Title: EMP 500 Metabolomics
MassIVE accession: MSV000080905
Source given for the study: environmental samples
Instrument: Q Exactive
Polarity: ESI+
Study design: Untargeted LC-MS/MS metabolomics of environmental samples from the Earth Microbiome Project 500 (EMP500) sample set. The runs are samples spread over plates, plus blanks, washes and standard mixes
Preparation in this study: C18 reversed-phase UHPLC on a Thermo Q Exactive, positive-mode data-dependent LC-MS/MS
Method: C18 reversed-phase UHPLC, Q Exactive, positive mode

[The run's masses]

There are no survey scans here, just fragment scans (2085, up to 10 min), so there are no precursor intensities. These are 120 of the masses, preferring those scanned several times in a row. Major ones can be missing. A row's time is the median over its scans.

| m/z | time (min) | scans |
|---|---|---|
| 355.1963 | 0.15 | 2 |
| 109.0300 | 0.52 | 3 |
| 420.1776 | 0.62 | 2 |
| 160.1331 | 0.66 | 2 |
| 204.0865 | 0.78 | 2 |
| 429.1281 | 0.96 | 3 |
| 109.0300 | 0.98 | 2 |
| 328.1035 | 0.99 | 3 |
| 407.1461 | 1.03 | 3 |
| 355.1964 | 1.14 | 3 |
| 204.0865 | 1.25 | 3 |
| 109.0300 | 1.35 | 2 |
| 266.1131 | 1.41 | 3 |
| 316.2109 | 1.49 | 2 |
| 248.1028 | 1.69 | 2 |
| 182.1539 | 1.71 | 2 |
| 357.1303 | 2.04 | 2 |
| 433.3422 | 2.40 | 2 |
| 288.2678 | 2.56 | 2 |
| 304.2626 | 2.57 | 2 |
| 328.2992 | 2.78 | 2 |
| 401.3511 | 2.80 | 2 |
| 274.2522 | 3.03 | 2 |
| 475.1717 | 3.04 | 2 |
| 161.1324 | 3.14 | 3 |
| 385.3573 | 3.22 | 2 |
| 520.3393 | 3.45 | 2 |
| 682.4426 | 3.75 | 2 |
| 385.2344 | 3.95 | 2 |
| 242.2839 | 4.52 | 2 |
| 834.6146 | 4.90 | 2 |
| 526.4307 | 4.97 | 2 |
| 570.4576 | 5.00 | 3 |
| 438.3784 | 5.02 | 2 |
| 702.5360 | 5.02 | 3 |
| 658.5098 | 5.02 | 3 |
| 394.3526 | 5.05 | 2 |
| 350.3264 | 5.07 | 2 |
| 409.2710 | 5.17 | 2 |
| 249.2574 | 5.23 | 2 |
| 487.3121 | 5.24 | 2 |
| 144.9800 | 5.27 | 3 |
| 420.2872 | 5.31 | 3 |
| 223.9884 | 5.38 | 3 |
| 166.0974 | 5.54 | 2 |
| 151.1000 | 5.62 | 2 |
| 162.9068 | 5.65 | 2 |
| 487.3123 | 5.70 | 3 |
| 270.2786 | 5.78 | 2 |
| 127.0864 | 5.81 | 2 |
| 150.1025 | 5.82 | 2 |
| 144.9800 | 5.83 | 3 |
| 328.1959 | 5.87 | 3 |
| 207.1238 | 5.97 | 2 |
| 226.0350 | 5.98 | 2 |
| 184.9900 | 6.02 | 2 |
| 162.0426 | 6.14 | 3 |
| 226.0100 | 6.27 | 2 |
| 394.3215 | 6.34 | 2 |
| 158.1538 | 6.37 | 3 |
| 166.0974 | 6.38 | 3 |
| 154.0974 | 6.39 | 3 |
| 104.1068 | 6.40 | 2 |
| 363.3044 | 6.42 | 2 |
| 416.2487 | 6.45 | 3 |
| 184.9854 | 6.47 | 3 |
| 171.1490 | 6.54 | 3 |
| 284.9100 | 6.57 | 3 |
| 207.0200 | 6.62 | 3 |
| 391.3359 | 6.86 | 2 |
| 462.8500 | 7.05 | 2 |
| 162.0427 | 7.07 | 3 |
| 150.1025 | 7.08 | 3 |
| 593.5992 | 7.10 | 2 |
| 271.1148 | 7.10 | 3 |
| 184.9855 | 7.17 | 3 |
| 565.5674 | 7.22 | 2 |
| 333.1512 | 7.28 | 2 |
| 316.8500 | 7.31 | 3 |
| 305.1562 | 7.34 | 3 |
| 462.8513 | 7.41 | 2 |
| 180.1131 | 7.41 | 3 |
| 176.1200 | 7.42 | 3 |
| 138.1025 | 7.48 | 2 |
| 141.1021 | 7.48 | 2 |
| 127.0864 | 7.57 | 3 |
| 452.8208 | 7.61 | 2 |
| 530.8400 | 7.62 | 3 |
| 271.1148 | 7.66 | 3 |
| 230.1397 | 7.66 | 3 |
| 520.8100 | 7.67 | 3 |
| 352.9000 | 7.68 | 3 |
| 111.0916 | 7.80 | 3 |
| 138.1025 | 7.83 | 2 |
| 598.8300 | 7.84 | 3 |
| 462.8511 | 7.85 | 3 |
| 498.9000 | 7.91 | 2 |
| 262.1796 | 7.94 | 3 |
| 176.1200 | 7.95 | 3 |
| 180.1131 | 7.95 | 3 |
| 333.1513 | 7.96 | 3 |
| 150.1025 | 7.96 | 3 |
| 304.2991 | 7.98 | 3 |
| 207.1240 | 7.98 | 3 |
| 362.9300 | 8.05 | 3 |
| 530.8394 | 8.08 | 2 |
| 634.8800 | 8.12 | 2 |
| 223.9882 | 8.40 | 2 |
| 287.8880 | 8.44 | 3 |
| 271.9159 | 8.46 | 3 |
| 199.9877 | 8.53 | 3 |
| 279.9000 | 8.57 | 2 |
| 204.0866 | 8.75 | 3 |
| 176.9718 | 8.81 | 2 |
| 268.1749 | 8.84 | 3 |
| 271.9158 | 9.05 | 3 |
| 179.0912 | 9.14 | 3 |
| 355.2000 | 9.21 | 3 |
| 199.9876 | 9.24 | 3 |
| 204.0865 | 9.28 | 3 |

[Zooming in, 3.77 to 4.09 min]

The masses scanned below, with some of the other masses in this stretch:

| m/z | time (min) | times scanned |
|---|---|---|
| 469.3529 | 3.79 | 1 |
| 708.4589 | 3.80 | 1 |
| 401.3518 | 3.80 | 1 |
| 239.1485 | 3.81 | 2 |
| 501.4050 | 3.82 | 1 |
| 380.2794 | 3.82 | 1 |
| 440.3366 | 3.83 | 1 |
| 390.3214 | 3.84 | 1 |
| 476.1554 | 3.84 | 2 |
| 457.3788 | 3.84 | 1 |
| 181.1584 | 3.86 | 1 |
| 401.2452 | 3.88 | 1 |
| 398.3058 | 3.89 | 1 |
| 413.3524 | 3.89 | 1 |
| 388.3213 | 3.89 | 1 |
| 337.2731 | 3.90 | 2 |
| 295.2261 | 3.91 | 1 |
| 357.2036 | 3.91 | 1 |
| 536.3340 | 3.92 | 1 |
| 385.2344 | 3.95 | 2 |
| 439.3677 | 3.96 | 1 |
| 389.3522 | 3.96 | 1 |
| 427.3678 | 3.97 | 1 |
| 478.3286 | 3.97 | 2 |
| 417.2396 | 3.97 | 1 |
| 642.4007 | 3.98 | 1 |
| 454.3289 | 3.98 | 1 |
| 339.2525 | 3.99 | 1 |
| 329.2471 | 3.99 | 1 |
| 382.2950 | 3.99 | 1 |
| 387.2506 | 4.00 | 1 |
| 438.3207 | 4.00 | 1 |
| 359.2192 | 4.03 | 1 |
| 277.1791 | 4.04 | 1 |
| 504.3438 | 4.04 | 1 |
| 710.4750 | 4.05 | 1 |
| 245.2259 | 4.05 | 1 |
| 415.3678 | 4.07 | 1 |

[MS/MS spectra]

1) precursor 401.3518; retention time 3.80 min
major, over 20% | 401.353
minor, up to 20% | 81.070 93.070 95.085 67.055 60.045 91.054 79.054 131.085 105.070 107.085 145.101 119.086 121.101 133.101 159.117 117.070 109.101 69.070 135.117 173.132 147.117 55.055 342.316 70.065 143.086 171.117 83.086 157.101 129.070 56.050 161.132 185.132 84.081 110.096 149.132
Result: Likely formula C26H44N2O ([M+H]+, ion C26H45N2O+). (p = 0.74).
Assigned peaks:
401.353 C26H45N2O+ (precursor)
342.316 C24H40N+ (C2H5NO lost)
185.132 C14H17+
173.132 C13H17+
171.117 C13H15+
161.132 C12H17+
159.117 C12H15+
157.101 C12H13+
149.132 C11H17+
147.117 C11H15+
145.101 C11H13+
143.086 C11H11+
135.117 C10H15+
133.101 C10H13+
131.085 C10H11+
129.070 C10H9+
121.101 C9H13+
119.086 C9H11+
117.070 C9H9+
110.096 C7H12N+
109.101 C8H13+
107.085 C8H11+
105.070 C8H9+
95.085 C7H11+
93.070 C7H9+
91.054 C7H7+
84.081 C5H10N+
83.086 C6H11+
81.070 C6H9+
79.054 C6H7+
70.065 C4H8N+
69.070 C5H9+
67.055 C5H7+
60.045 C2H6NO+
56.050 C3H6N+
55.055 C4H7+

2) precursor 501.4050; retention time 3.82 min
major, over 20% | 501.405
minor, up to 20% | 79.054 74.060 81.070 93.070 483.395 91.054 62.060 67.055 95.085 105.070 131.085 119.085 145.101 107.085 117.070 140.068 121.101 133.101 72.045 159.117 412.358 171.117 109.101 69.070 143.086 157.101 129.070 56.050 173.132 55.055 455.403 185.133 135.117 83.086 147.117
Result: Ion formula probably C31H53N2O3+. (p = 0.70).
Assigned peaks:
501.405 C31H53N2O3+ (precursor)
483.395 C31H51N2O2+ (H2O lost)
412.358 C28H46NO+ (C3H7NO2 lost)
185.133 C14H17+
173.132 C13H17+
171.117 C13H15+
159.117 C12H15+
157.101 C12H13+
147.117 C11H15+
145.101 C11H13+
143.086 C11H11+
135.117 C10H15+
133.101 C10H13+
131.085 C10H11+
129.070 C10H9+
121.101 C9H13+
119.085 C9H11+
117.070 C9H9+
109.101 C8H13+
107.085 C8H11+
105.070 C8H9+
95.085 C7H11+
93.070 C7H9+
91.054 C7H7+
83.086 C6H11+
81.070 C6H9+
79.054 C6H7+
74.060 C3H8NO+
72.045 C3H6NO+
69.070 C5H9+
67.055 C5H7+
62.060 C2H8NO+
56.050 C3H6N+
55.055 C4H7+

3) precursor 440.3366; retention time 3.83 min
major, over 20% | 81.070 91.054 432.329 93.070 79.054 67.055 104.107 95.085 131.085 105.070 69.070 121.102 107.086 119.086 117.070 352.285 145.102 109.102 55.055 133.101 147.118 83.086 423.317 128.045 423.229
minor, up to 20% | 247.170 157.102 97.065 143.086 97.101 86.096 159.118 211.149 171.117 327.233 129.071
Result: Ion formula C25H46NO5+; adduct and structure open. (p = 0.99).
Assigned peaks:
352.285 C21H38NO3+ (C4H8O2 lost)
327.233 C22H31O2+
171.117 C13H15+
159.118 C12H15+
157.102 C12H13+
147.118 C11H15+
145.102 C11H13+
143.086 C11H11+
133.101 C10H13+
131.085 C10H11+
129.071 C10H9+
121.102 C9H13+
119.086 C9H11+
117.070 C9H9+
109.102 C8H13+
107.086 C8H11+
105.070 C8H9+
97.101 C7H13+
97.065 C6H9O+
95.085 C7H11+
93.070 C7H9+
91.054 C7H7+
83.086 C6H11+
81.070 C6H9+
79.054 C6H7+
69.070 C5H9+
67.055 C5H7+
55.055 C4H7+

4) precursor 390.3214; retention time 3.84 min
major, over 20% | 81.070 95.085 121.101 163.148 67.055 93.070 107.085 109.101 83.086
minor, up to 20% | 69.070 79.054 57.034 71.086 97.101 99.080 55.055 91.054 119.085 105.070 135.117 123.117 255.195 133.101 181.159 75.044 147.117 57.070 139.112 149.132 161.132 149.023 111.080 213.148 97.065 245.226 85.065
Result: Likely formula C21H40O5 ([M+NH4]+, ion C21H44NO5+). (p = 0.94).
Assigned peaks:
245.226 C18H29+
213.148 C12H21O3+
181.159 C12H21O+
163.148 C12H19+
161.132 C12H17+
149.132 C11H17+
147.117 C11H15+
139.112 C9H15O+
135.117 C10H15+
133.101 C10H13+
123.117 C9H15+
121.101 C9H13+
119.085 C9H11+
111.080 C7H11O+
109.101 C8H13+
107.085 C8H11+
105.070 C8H9+
99.080 C6H11O+
97.101 C7H13+
97.065 C6H9O+
95.085 C7H11+
93.070 C7H9+
91.054 C7H7+
85.065 C5H9O+
83.086 C6H11+
81.070 C6H9+
79.054 C6H7+
75.044 C3H7O2+
71.086 C5H11+
69.070 C5H9+
67.055 C5H7+
57.070 C4H9+
57.034 C3H5O+
55.055 C4H7+

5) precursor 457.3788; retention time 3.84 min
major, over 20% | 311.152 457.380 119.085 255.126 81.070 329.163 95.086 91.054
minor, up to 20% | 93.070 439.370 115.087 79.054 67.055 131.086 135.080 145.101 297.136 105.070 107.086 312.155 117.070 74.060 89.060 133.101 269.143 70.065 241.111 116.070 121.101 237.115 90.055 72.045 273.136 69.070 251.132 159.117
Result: Neutral losses: H2O to 439.370. Fragments with one fitting formula: 159.117 C12H15+, 145.101 C11H13+, 133.101 C10H13+, 131.086 C10H11+, 121.101 C9H13+, 119.085 C9H11+, 117.070 C9H9+, 116.070 C5H10NO2+, 115.087 C5H11N2O+, 107.086 C8H11+, 105.070 C8H9+, 95.086 C7H11+, 93.070 C7H9+, 91.054 C7H7+, 90.055 C3H8NO2+, 89.060 C4H9O2+, 81.070 C6H9+, 79.054 C6H7+, 74.060 C3H8NO+, 72.045 C3H6NO+, 70.065 C4H8N+, 69.070 C5H9+, 67.055 C5H7+. Often a marker: 91.054 (benzyl or tropylium); isomers are possible.

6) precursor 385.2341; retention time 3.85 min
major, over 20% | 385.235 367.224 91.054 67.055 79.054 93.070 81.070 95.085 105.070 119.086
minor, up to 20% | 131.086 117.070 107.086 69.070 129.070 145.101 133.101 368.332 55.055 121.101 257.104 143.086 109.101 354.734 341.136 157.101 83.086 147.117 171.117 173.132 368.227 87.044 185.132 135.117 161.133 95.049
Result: Likely formula C22H34O4 ([M+Na]+, ion C22H34NaO4+). (p = 0.94).
Assigned peaks:
385.235 C22H34NaO4+ (precursor)
367.224 C22H32NaO3+ (H2O lost)
185.132 C14H17+
173.132 C13H17+
171.117 C13H15+
161.133 C12H17+
157.101 C12H13+
147.117 C11H15+
145.101 C11H13+
143.086 C11H11+
135.117 C10H15+
133.101 C10H13+
131.086 C10H11+
129.070 C10H9+
121.101 C9H13+
119.086 C9H11+
117.070 C9H9+
109.101 C8H13+
107.086 C8H11+
105.070 C8H9+
95.085 C7H11+
95.049 C6H7O+
93.070 C7H9+
91.054 C7H7+
87.044 C4H7O2+
83.086 C6H11+
81.070 C6H9+
79.054 C6H7+
69.070 C5H9+
67.055 C5H7+
55.055 C4H7+

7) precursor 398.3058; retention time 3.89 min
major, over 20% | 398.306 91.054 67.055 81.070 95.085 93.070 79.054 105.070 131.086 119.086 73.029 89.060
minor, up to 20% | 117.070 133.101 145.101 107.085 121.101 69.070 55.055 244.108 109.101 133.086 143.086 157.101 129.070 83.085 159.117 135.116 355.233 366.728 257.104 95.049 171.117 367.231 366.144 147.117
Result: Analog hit: rosiptor | C=C1CCC2C(CN)C(C3(C)CCC(O)CC3CO)CCC12C | [M+H]+ | delta +76.0313 | +C6H4. Likely C26H39NO2, observed as [M+H]+. Treat the relationship as a lead only.
Assigned peaks:
398.306 C26H40NO2+ (precursor)
171.117 C13H15+
159.117 C12H15+
157.101 C12H13+
147.117 C11H15+
145.101 C11H13+
143.086 C11H11+
135.116 C10H15+
133.101 C10H13+
131.086 C10H11+
129.070 C10H9+
121.101 C9H13+
119.086 C9H11+
117.070 C9H9+
109.101 C8H13+
107.085 C8H11+
105.070 C8H9+
95.085 C7H11+
95.049 C6H7O+
93.070 C7H9+
91.054 C7H7+
83.085 C6H11+
81.070 C6H9+
79.054 C6H7+
69.070 C5H9+
67.055 C5H7+
55.055 C4H7+

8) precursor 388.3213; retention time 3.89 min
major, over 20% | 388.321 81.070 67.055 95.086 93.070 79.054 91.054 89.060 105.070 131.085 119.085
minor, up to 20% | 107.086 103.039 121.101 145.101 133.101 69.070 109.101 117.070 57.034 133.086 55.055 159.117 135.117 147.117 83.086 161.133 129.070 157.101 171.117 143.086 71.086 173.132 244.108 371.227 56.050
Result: Ion formula C25H42NO2+; adduct and structure open. (p = 0.99).
Assigned peaks:
388.321 C25H42NO2+ (precursor)
173.132 C13H17+
171.117 C13H15+
161.133 C12H17+
159.117 C12H15+
157.101 C12H13+
147.117 C11H15+
145.101 C11H13+
143.086 C11H11+
135.117 C10H15+
133.101 C10H13+
131.085 C10H11+
129.070 C10H9+
121.101 C9H13+
119.085 C9H11+
117.070 C9H9+
109.101 C8H13+
107.086 C8H11+
105.070 C8H9+
95.086 C7H11+
93.070 C7H9+
91.054 C7H7+
83.086 C6H11+
81.070 C6H9+
79.054 C6H7+
71.086 C5H11+
69.070 C5H9+
67.055 C5H7+
57.034 C3H5O+
56.050 C3H6N+
55.055 C4H7+

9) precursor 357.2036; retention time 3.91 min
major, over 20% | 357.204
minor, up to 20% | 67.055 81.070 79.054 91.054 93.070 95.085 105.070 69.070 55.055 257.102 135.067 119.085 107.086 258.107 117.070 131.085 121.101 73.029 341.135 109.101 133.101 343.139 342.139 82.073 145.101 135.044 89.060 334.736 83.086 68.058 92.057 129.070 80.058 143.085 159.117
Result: Likely formula C20H30O4 ([M+Na]+, ion C20H30NaO4+). (p = 0.91).
Assigned peaks:
357.204 C20H30NaO4+ (precursor)
159.117 C12H15+
145.101 C11H13+
143.085 C11H11+
135.044 C8H7O2+
133.101 C10H13+
131.085 C10H11+
129.070 C10H9+
121.101 C9H13+
119.085 C9H11+
117.070 C9H9+
109.101 C8H13+
107.086 C8H11+
105.070 C8H9+
95.085 C7H11+
93.070 C7H9+
91.054 C7H7+
83.086 C6H11+
81.070 C6H9+
79.054 C6H7+
73.029 C3H5O2+
69.070 C5H9+
67.055 C5H7+
55.055 C4H7+

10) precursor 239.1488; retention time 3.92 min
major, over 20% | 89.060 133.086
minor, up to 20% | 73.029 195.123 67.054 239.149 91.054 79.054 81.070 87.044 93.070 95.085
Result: [M+H]+ of C10H22O6, probably pentaethylene glycol, OCCOCCOCCOCCOCCO. (p = 0.85). Class: Organooxygen compounds.
Ranked candidates for C10H22O6 [M+H]+:
pentaethylene glycol, OCCOCCOCCOCCOCCO (85%)
other (15%)
Assigned peaks:
239.149 C10H23O6+ (precursor)
195.123 C8H19O5+ (C2H4O lost)
133.086 C6H13O3+ from *CCOCCOCCO
95.085 C7H11+
93.070 C7H9+
91.054 C7H7+
89.060 C4H9O2+ from *CCOCCO
87.044 C4H7O2+
81.070 C6H9+
79.054 C6H7+
73.029 C3H5O2+
67.054 C5H7+

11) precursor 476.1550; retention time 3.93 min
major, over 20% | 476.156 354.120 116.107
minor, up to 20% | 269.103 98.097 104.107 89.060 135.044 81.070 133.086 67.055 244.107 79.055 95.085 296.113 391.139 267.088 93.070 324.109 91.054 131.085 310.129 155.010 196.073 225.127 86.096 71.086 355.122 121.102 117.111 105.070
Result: [M+H]+ of C24H21N5O6; a weak lead is clathridine B, CN1C(=O)NC(=Nc2nc(Cc3ccc4c(c3)OCO4)c(Cc3ccc4c(c3)OCO4)n2C)C1=O or something close to it. (p = 0.51). Class: Carboxylic acids and derivatives.
Ranked candidates for C24H21N5O6 [M+H]+:
clathridine B, CN1C(=O)NC(=Nc2nc(Cc3ccc4c(c3)OCO4)c(Cc3ccc4c(c3)OCO4)n2C)C1=O (37%)
other (63%)
Assigned peaks:
476.156 C24H22N5O6+ (precursor)
391.139 C21H19N4O4+ (C3H3NO2 lost)
354.120 C17H16N5O4+
324.109 C16H14N5O3+
244.107 C13H14N3O2+
225.127 C16H17O+
135.044 C8H7O2+
131.085 C10H11+
121.102 C9H13+
105.070 C8H9+
98.097 C6H12N+
95.085 C7H11+
93.070 C7H9+
91.054 C7H7+
86.096 C5H12N+
81.070 C6H9+
79.055 C6H7+
71.086 C5H11+
67.055 C5H7+

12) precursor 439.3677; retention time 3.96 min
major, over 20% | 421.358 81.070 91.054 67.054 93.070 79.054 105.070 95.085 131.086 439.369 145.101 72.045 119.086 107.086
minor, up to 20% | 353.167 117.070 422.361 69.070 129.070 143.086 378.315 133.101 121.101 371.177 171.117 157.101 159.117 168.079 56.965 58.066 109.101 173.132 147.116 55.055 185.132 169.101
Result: Ion formula probably C29H47N2O+. (p = 0.61).
Assigned peaks:
439.369 C29H47N2O+ (precursor)
421.358 C29H45N2+ (H2O lost)
378.315 C27H40N+ (C2H7NO lost)
185.132 C14H17+
173.132 C13H17+
171.117 C13H15+
169.101 C13H13+
159.117 C12H15+
157.101 C12H13+
147.116 C11H15+
145.101 C11H13+
143.086 C11H11+
133.101 C10H13+
131.086 C10H11+
129.070 C10H9+
121.101 C9H13+
119.086 C9H11+
117.070 C9H9+
109.101 C8H13+
107.086 C8H11+
105.070 C8H9+
95.085 C7H11+
93.070 C7H9+
91.054 C7H7+
81.070 C6H9+
79.054 C6H7+
72.045 C3H6NO+
69.070 C5H9+
67.054 C5H7+
58.066 C3H8N+
55.055 C4H7+

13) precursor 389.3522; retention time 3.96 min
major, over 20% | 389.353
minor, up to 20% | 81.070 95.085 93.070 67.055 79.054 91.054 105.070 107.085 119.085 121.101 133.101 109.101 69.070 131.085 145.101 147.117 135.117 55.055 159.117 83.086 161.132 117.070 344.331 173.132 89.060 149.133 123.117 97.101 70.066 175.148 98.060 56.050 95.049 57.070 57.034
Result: Neutral losses: CH3NO to 344.331. Tentative formulas, best first: C25H45N2O+, score 0.71. If right, neutral C25H44N2O, [M+H]+. If C25H45N2O+: fragments: 344.331 C24H42N+, 175.148 C13H19+, 173.132 C13H17+, 161.132 C12H17+, 159.117 C12H15+, 149.133 C11H17+, 147.117 C11H15+, 145.101 C11H13+, 135.117 C10H15+, 133.101 C10H13+, 131.085 C10H11+, 123.117 C9H15+, 121.101 C9H13+, 119.085 C9H11+, 117.070 C9H9+, 109.101 C8H13+, 107.085 C8H11+, 105.070 C8H9+, 98.060 C5H8NO+, 97.101 C7H13+, 95.085 C7H11+, 95.049 C6H7O+, 93.070 C7H9+, 91.054 C7H7+, 83.086 C6H11+, 81.070 C6H9+, 79.054 C6H7+, 70.066 C4H8N+, 69.070 C5H9+, 67.055 C5H7+, 57.070 C4H9+, 57.034 C3H5O+, 56.050 C3H6N+, 55.055 C4H7+.

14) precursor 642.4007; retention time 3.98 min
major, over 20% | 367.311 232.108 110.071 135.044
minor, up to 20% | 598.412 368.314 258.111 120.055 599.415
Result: Neutral losses: CO2 to 598.412. Fragments with one fitting formula: 110.071 C5H8N3+. Often a marker: 110.071 (histidine immonium); isomers are possible.

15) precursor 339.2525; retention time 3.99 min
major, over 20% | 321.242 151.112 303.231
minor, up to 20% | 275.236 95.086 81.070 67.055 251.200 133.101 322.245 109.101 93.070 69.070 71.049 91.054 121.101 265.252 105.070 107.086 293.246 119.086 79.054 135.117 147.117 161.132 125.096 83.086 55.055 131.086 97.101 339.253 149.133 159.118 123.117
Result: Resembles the [M+H-H2O]+ spectrum of FA 18:2;O3 (m/z 311.2217); the precursor differs by +C2H4. Ion formula C20H35O4+. Treat the relationship as a lead only.
Assigned peaks:
339.253 C20H35O4+ (precursor)
321.242 C20H33O3+ (H2O lost)
303.231 C20H31O2+ (2 H2O lost)
161.132 C12H17+
159.118 C12H15+
151.112 C10H15O+
149.133 C11H17+
147.117 C11H15+
135.117 C10H15+
133.101 C10H13+
131.086 C10H11+
125.096 C8H13O+
123.117 C9H15+
121.101 C9H13+
119.086 C9H11+
109.101 C8H13+
107.086 C8H11+
105.070 C8H9+
97.101 C7H13+
95.086 C7H11+
93.070 C7H9+
91.054 C7H7+
83.086 C6H11+
81.070 C6H9+
79.054 C6H7+
69.070 C5H9+
67.055 C5H7+
55.055 C4H7+

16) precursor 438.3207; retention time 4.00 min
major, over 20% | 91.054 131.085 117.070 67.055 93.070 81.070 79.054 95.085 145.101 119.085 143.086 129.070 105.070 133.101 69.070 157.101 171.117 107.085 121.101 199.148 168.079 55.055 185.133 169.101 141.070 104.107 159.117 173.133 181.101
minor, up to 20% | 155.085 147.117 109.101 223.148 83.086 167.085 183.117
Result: Ion formula C25H44NO5+; adduct and structure open. (p = 0.99).
Assigned peaks:
223.148 C17H19+
199.148 C15H19+
185.133 C14H17+
183.117 C14H15+
181.101 C14H13+
173.133 C13H17+
171.117 C13H15+
169.101 C13H13+
168.079 C9H12O3+•
167.085 C13H11+
159.117 C12H15+
157.101 C12H13+
155.085 C12H11+
147.117 C11H15+
145.101 C11H13+
143.086 C11H11+
141.070 C11H9+
133.101 C10H13+
131.085 C10H11+
129.070 C10H9+
121.101 C9H13+
119.085 C9H11+
117.070 C9H9+
109.101 C8H13+
107.085 C8H11+
105.070 C8H9+
95.085 C7H11+
93.070 C7H9+
91.054 C7H7+
83.086 C6H11+
81.070 C6H9+
79.054 C6H7+
69.070 C5H9+
67.055 C5H7+
55.055 C4H7+

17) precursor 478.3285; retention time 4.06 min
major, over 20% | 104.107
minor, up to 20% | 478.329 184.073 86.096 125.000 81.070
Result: Probably LPC O-16:2, C24H48NO6P, as [M+H]+. (p = 0.79).
Assigned peaks:
478.329 C24H49NO6P+ (precursor)
184.073 C5H15NO4P+
125.000 C2H6O4P+
104.107 C5H14NO+
86.096 C5H12N+
81.070 C6H9+

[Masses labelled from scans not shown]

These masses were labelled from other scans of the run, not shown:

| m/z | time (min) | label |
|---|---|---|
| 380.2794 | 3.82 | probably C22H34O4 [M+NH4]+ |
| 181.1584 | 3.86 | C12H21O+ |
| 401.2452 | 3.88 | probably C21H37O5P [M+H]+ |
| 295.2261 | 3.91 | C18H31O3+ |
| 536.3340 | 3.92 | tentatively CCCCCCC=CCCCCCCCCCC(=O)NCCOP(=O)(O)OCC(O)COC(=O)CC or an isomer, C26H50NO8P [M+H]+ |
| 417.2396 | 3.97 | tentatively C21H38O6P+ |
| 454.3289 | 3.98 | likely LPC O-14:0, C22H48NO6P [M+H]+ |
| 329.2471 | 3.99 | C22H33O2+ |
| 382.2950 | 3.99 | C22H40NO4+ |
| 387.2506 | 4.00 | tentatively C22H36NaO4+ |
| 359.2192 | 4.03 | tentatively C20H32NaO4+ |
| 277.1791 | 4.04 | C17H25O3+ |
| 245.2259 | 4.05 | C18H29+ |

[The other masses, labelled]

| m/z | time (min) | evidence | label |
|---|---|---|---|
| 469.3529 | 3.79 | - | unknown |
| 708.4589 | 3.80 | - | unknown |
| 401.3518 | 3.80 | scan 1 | probably C26H44N2O [M+H]+ |
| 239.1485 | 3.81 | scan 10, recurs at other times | likely pentaethylene glycol, C10H22O6 [M+H]+, usually a lab contaminant (perhaps background, or a peak's tail) |
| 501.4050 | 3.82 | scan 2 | tentatively C31H53N2O3+ |
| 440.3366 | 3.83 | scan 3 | C25H46NO5+ |
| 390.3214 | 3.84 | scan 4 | probably C21H40O5 [M+NH4]+ |
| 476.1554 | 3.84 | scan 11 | tentatively clathridine B or an isomer, C24H21N5O6 [M+H]+ |
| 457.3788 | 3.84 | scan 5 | unknown |
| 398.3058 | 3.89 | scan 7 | probably C26H39NO2 [M+H]+ |
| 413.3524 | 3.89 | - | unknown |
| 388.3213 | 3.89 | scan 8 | C25H42NO2+ |
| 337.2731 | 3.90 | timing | probably [M+H-2H2O]+ of the molecule that gives 390.3214 (C21H40O5) |
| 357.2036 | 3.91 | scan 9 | probably C20H30O4 [M+Na]+ |
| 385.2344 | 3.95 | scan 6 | probably C22H34O4 [M+Na]+ |
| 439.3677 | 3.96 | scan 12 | tentatively C29H47N2O+ |
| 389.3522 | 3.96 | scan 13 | unknown |
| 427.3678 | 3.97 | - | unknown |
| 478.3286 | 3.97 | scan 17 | likely LPC O-16:2, C24H48NO6P [M+H]+ |
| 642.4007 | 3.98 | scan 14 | unknown |
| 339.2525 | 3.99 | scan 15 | C20H35O4+ |
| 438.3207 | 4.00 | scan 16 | C25H44NO5+ |
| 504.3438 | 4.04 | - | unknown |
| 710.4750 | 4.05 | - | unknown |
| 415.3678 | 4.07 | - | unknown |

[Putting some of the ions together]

- At 3.84 min, 2 masses probably come from one molecule, C21H40O5: 390.3214 [M+NH4]+ and 337.2731 [M+H-2H2O]+.